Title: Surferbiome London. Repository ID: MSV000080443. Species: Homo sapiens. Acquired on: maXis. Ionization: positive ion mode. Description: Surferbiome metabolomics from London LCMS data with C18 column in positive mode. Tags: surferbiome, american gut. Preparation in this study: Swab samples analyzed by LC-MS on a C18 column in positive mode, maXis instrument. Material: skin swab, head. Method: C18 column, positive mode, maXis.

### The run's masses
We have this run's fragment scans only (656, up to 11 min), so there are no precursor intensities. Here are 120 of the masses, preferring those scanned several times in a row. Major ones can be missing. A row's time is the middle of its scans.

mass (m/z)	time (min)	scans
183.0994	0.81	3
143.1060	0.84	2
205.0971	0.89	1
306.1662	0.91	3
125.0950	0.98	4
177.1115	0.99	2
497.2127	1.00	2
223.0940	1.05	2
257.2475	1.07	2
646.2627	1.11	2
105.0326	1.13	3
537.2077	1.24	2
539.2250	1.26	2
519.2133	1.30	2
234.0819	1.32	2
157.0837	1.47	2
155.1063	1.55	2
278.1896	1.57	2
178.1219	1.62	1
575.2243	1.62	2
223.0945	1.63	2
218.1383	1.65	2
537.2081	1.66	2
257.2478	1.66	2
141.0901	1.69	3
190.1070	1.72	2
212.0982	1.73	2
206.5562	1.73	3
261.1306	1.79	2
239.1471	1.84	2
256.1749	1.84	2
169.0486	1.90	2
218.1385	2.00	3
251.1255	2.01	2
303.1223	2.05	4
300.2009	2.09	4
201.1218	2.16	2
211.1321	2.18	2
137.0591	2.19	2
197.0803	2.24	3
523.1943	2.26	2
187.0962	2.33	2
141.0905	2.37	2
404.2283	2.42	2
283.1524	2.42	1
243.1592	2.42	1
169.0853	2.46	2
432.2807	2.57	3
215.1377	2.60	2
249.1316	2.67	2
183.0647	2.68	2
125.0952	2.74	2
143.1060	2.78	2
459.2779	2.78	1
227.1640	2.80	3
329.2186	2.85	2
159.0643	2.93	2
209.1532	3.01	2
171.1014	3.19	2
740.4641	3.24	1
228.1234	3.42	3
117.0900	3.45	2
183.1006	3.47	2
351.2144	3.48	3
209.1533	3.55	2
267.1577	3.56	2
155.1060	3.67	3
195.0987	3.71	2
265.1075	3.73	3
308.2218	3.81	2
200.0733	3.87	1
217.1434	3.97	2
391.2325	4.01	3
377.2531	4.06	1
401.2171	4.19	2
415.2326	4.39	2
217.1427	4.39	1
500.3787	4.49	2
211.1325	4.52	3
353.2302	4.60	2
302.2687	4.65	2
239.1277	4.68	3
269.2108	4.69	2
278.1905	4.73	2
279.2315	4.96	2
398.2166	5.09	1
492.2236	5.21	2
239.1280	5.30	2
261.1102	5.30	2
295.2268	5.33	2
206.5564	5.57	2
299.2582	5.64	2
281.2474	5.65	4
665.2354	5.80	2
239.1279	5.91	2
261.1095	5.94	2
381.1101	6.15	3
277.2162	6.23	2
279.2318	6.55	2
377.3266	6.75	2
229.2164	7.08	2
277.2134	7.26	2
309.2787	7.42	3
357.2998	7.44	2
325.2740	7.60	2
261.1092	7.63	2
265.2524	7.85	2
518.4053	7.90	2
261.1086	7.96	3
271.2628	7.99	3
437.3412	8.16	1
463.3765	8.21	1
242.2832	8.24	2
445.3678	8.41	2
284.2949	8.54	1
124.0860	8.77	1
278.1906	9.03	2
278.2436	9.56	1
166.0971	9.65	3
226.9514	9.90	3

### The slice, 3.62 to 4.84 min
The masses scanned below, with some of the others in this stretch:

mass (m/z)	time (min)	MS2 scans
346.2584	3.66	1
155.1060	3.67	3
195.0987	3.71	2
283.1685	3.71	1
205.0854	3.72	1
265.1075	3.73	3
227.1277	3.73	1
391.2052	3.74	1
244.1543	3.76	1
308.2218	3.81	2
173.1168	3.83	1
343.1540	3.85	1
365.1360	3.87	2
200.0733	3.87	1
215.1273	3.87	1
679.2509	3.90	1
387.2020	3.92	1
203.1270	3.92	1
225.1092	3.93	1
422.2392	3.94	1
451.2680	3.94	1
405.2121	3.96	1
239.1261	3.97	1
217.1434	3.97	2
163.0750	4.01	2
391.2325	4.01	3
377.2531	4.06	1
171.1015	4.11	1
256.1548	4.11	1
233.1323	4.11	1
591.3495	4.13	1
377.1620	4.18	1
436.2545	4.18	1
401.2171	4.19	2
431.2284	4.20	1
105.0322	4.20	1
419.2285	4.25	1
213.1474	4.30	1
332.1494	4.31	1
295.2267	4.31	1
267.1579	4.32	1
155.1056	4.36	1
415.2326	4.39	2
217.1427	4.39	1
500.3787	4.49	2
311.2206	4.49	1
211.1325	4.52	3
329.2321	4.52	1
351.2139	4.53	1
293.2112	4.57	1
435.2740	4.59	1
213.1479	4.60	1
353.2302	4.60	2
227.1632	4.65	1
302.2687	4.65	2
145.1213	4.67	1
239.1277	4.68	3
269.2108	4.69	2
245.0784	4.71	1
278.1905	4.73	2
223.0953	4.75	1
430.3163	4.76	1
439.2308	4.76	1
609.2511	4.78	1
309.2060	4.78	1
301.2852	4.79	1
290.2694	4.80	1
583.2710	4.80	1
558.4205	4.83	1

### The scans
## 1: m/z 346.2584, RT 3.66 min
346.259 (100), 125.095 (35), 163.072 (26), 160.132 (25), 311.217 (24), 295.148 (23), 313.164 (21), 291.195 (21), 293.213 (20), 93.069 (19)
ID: Best ion formula, uncertain: C18H36NO5+. A better scan would help confirm this.

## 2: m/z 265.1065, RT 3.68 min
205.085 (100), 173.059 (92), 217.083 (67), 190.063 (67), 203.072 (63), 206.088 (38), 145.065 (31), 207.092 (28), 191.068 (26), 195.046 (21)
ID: Best ion formula, uncertain: C14H17O5+. Some main peaks are unassigned, so the spectrum may be mixed.

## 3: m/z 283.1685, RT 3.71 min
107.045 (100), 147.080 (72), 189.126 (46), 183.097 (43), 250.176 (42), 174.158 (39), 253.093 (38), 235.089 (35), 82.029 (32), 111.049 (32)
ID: Best ion formula, uncertain: C19H23O2+. A better scan would help confirm this. Some main peaks are unassigned, so the spectrum may be mixed.

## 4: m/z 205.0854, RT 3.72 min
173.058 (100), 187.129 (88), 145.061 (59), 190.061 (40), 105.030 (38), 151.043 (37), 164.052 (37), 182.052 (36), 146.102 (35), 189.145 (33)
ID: Ion formula C12H13O3+; adduct and structure open. May be an in-source fragment. Some main peaks are unassigned, so the spectrum may be mixed.

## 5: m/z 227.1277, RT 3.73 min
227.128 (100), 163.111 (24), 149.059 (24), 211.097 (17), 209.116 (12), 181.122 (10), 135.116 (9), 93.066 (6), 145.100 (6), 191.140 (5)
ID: Ion C12H19O4+, likely [M+H]+ of C12H18O4; structure open.
Peak assignments:
  135.116 = C10H15+ (C2H4O4 lost)
  145.100 = C11H13+
  149.059 = C9H9O2+
  163.111 = C11H15O+ (CH2O2 + H2O lost)
  181.122 = C11H17O2+ (CH2O2 lost)
  209.116 = C12H17O3+ (H2O lost)
  227.128 = precursor

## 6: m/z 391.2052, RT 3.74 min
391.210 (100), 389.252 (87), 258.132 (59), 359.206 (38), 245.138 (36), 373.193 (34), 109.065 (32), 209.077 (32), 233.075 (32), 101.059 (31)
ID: Neutral losses: H2O to 373.193.

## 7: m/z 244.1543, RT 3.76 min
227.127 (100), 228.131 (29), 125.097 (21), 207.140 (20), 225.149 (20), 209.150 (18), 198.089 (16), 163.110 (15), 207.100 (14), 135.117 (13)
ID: Appears at about the same time as scan 5, and together they fit one molecule, C12H18O4, as [M+H]+ there and [M+NH4]+ here. That would make the ion C12H22NO4+.

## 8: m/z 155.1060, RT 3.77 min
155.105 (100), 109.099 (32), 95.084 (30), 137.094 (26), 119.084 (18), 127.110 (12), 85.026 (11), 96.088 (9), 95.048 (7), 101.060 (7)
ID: Best ion formula, uncertain: C9H15O2+. A better scan would help confirm this.

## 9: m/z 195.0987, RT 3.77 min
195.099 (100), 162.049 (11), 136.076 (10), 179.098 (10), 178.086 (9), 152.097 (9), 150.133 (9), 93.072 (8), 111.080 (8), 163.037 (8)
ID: Ion formula C9H16NaO3+; adduct and structure open. Another ion of the same compound would help confirm this.

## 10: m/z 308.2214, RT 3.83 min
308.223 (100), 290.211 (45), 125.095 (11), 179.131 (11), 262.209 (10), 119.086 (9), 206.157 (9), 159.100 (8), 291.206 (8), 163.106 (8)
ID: Best ion formula, uncertain: C18H30NO3+.

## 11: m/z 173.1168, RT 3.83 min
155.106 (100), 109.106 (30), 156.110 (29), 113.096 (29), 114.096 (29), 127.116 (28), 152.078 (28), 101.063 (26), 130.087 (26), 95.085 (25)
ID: Best ion formula, uncertain: C9H17O3+. Some main peaks are unassigned, so the spectrum may be mixed.

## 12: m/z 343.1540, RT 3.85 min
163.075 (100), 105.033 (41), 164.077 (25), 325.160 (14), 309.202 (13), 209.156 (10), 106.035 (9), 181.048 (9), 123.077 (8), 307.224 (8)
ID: [M+H]+ of C20H22O5; probably Di(propylene glycol) dibenzoate, CC(COCC(C)OC(=O)c1ccccc1)OC(=O)c1ccccc1 or a near isomer. Likely class: Benzene and substituted derivatives.
Structure candidates for C20H22O5 [M+H]+, most likely first:
  0.43 Di(propylene glycol) dibenzoate, CC(COCC(C)OC(=O)c1ccccc1)OC(=O)c1ccccc1
  0.07 2-(2-benzoyloxypropoxy)propyl benzoate, CC(COC(=O)c1ccccc1)OCC(C)OC(=O)c1ccccc1
  0.05 3-(3-benzoyloxypropoxy)propyl benzoate, O=C(OCCCOCCCOC(=O)c1ccccc1)c1ccccc1
  0.45 not listed
Peak assignments:
  105.033 = C7H5O+
  163.075 = C10H11O2+
  181.048 = C9H9O4+

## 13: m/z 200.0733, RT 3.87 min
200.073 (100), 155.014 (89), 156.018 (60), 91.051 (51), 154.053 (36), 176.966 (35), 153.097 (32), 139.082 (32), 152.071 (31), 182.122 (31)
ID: Ion formula C9H14NO2S+; adduct and structure open. A better scan would help confirm this. Some main peaks are unassigned, so the spectrum may be mixed.

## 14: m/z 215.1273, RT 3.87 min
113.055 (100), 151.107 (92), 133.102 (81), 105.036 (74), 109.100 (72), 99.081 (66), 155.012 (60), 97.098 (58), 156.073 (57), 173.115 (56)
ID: Neutral losses: C2H2O to 173.115. By mass alone: 109.100 C8H13+, 99.081 C6H11O+.

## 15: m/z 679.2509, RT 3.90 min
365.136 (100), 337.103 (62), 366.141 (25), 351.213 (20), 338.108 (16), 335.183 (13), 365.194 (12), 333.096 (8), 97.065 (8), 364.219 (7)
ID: By mass alone: 97.065 C6H9O+. Candidate ion formulas, none certain: C38H40NaO10+ 0.10.

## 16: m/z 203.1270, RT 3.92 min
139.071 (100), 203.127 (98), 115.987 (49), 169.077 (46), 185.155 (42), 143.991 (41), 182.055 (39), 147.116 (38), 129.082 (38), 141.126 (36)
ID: Ion formula C10H19O4+; adduct and structure open. A better scan would help confirm this. Some main peaks are unassigned, so the spectrum may be mixed.

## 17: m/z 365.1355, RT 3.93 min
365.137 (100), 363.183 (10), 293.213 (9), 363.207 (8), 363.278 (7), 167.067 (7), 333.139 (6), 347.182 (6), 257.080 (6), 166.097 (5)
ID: Best ion formula, uncertain: C20H22NaO5+. A better scan would help confirm this.

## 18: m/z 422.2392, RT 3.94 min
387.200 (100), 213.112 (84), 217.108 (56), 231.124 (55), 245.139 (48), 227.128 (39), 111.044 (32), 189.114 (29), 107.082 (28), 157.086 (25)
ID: Best ion formula, uncertain: C19H36NO9+. Another ion of the same compound would help confirm this.
Peak assignments:
  111.044 = C6H7O2+
  157.086 = C8H13O3+
  189.114 = C12H15NO+•
  213.112 = C11H17O4+
  217.108 = C13H15NO2+•
  227.128 = C15H17NO+•
  231.124 = C14H17NO2+•
  387.200 = C19H31O8+ (H2O + NH3 lost)

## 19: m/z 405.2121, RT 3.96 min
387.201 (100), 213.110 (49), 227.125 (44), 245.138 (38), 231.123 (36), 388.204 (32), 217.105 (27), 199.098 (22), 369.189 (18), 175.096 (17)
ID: Ion formula C19H33O9+; adduct and structure open. A better scan would help confirm this.

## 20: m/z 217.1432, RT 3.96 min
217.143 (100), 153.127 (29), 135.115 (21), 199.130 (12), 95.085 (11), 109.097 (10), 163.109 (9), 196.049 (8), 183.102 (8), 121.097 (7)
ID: Ion formula C11H21O4+; adduct and structure open.

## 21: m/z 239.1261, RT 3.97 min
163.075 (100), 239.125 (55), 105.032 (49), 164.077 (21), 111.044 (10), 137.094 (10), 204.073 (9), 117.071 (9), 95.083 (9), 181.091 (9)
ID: Ion formula C11H20NaO4+; adduct and structure open. Another ion of the same compound would help confirm this.

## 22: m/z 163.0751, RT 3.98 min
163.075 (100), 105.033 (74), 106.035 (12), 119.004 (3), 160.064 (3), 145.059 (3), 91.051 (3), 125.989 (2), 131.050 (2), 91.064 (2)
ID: Ion formula C10H11O2+; adduct and structure open. A better scan would help confirm this.
Structure candidates for C10H10O2 [M+H]+, most likely first:
  0.26 Benzoylacetone, CC(=O)CC(=O)c1ccccc1
  0.13 Allyl benzoate, C=CCOC(=O)c1ccccc1
  0.61 not listed
Peak assignments:
  105.033 = C7H5O+ (C3H6O lost)
  163.075 = precursor

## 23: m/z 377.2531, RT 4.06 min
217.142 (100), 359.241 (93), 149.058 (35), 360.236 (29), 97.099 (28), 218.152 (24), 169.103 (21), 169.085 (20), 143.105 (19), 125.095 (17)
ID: Ion formula C19H37O7+; adduct and structure open. A better scan would help confirm this.

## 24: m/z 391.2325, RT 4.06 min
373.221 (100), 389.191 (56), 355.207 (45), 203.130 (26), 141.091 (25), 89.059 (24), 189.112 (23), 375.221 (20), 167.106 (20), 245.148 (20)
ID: Ion formula C19H35O8+; adduct and structure open. A better scan would help confirm this.

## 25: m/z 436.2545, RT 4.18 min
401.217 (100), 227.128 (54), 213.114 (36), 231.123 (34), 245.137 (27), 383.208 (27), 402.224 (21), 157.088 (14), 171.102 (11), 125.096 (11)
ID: Ion formula C20H38NO9+; adduct and structure open.
Peak assignments:
  125.096 = C8H13O+
  157.088 = C11H11N+•
  171.102 = C9H15O3+
  213.114 = C14H15NO+•
  227.128 = C15H17NO+•
  231.123 = C11H19O5+
  245.137 = C12H21O5+
  401.217 = C20H33O8+ (H2O + NH3 lost)
  402.224 = C20H34O8+•

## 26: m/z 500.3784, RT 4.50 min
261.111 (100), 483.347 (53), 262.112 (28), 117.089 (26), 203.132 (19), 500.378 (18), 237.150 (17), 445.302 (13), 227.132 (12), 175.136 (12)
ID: Neutral losses: NH3 to 483.347.

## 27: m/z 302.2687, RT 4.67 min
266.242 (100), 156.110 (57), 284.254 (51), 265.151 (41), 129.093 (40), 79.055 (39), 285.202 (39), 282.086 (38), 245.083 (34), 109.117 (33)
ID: Best ion formula, uncertain: C17H36NO3+. A better scan would help confirm this. Some main peaks are unassigned, so the spectrum may be mixed.

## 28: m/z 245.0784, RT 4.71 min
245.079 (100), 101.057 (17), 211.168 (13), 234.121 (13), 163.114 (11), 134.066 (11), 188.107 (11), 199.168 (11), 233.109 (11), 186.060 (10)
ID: Unassigned.

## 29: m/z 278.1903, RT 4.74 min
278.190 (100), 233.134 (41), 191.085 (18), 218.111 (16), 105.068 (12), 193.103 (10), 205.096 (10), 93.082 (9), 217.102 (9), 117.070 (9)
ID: Ion formula C20H24N+; adduct and structure open.

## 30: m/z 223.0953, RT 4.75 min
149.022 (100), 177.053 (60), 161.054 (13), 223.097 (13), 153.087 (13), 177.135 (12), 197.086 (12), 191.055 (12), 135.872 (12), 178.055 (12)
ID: [M+H]+ of C12H14O4, probably Diethyl phthalate, CCOC(=O)c1ccccc1C(=O)OCC. A better scan would help confirm this.
Structure candidates for C12H14O4 [M+H]+, most likely first:
  0.75 Diethyl phthalate, CCOC(=O)c1ccccc1C(=O)OCC
  0.25 not listed
Peak assignments:
  149.022 = C8H5O3+ (C4H10O lost)
  177.053 = C10H9O3+ (C2H6O lost)
  223.097 = precursor

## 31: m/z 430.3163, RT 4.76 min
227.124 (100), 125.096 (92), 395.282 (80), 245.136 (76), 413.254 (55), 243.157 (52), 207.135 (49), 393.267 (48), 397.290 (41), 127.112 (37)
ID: By mass alone: 125.096 C8H13O+.

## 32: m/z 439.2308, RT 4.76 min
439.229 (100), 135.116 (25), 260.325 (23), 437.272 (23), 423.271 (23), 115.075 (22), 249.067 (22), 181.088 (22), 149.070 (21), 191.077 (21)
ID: Best ion formula, uncertain: C21H36NaO8+. Another ion of the same compound would help confirm this. Some main peaks are unassigned, so the spectrum may be mixed.

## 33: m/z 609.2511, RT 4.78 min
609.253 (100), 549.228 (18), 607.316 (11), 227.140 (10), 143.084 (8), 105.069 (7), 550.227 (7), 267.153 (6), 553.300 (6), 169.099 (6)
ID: Best ion formula, uncertain: C28H42NaO13+.
Peak assignments:
  105.069 = C8H9+
  143.084 = C11H11+
  169.099 = C13H13+
  227.140 = C14H20NaO+
  549.228 = C26H38NaO11+ (C2H4O2 lost)
  609.253 = precursor

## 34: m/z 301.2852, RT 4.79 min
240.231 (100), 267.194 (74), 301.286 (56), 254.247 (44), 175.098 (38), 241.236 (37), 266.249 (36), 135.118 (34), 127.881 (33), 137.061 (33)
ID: Best ion formula, uncertain: C17H37N2O2+. A better scan would help confirm this. Some main peaks are unassigned, so the spectrum may be mixed.

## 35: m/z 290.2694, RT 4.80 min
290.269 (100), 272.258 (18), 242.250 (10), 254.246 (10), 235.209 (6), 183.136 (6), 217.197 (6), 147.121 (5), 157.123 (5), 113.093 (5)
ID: Best ion formula, uncertain: C16H36NO3+.

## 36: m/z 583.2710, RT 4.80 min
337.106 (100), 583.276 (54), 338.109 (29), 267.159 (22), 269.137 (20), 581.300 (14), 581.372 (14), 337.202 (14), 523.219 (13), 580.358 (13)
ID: Unassigned.

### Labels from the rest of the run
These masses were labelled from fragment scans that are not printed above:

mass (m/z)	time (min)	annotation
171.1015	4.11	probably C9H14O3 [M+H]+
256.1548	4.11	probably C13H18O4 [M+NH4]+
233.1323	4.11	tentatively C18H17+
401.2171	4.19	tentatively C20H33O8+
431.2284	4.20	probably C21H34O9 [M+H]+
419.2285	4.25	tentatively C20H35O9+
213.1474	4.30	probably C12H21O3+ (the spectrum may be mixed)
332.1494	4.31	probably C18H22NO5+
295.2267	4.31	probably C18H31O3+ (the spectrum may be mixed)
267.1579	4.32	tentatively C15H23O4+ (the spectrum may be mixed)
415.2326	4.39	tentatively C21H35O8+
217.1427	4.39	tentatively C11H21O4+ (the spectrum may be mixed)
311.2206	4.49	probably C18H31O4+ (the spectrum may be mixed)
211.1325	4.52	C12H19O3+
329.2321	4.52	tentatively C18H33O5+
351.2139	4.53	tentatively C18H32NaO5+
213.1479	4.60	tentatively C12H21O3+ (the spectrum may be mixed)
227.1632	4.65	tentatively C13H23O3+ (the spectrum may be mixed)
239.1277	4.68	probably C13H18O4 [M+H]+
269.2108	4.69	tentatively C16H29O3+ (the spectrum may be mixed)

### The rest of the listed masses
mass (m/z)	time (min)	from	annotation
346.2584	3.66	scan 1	tentatively C18H36NO5+
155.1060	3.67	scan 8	tentatively C9H15O2+
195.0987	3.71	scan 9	probably C9H16NaO3+
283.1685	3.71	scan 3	tentatively C19H23O2+ (the spectrum may be mixed)
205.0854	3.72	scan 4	probably C12H13O3+ (the spectrum may be mixed)
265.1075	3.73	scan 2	tentatively C14H17O5+ (the spectrum may be mixed)
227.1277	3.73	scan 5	probably C12H18O4 [M+H]+
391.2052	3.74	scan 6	not assigned
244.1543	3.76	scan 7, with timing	probably [M+NH4]+ of the molecule that gives 227.1277 (C12H18O4)
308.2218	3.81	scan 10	tentatively C18H30NO3+
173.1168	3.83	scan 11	tentatively C9H17O3+ (the spectrum may be mixed)
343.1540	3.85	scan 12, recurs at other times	likely Di(propylene glycol) dibenzoate or an isomer, C20H22O5 [M+H]+, usually a lab contaminant (perhaps background, or a peak's tail)
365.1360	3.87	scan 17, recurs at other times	tentatively C20H22NaO5+ (perhaps background, or a peak's tail)
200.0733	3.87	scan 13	probably C9H14NO2S+ (the spectrum may be mixed)
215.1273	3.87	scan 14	not assigned
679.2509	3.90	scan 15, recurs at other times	not assigned (perhaps background, or a peak's tail)
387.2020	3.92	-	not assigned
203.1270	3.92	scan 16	probably C10H19O4+ (the spectrum may be mixed)
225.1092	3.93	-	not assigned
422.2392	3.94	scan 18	tentatively C19H36NO9+
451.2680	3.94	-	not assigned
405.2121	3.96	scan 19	probably C19H33O9+
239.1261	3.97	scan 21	probably C11H20NaO4+
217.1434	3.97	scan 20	probably C11H21O4+
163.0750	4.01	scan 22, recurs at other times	probably C10H11O2+ (perhaps background, or a peak's tail)
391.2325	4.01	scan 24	probably C19H35O8+
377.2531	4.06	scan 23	probably C19H37O7+
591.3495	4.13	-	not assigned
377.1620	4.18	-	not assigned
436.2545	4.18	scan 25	C20H38NO9+
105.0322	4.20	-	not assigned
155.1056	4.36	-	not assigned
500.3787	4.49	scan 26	not assigned
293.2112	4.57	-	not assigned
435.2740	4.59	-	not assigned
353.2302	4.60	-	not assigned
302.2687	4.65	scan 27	tentatively C17H36NO3+ (the spectrum may be mixed)
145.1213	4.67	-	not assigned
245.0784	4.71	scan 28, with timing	probably [M+Na]+ of the molecule that gives 223.0953 (likely Diethyl phthalate), usually a lab contaminant
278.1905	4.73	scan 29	probably C20H24N+
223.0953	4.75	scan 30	likely Diethyl phthalate, C12H14O4 [M+H]+, usually a lab contaminant
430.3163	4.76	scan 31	not assigned
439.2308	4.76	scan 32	tentatively C21H36NaO8+ (the spectrum may be mixed)
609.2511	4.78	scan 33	tentatively C28H42NaO13+
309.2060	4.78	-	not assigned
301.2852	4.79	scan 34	tentatively C17H37N2O2+ (the spectrum may be mixed)
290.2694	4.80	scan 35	tentatively C16H36NO3+
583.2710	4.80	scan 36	not assigned
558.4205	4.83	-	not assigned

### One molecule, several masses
- At 3.73 min, 2 masses probably come from one molecule, C12H18O4: 227.1277 [M+H]+ and 244.1543 [M+NH4]+.
- At 4.75 min, 2 masses probably come from one molecule, likely Diethyl phthalate (C12H14O4), usually a lab contaminant: 223.0953 [M+H]+ and 245.0784 [M+Na]+.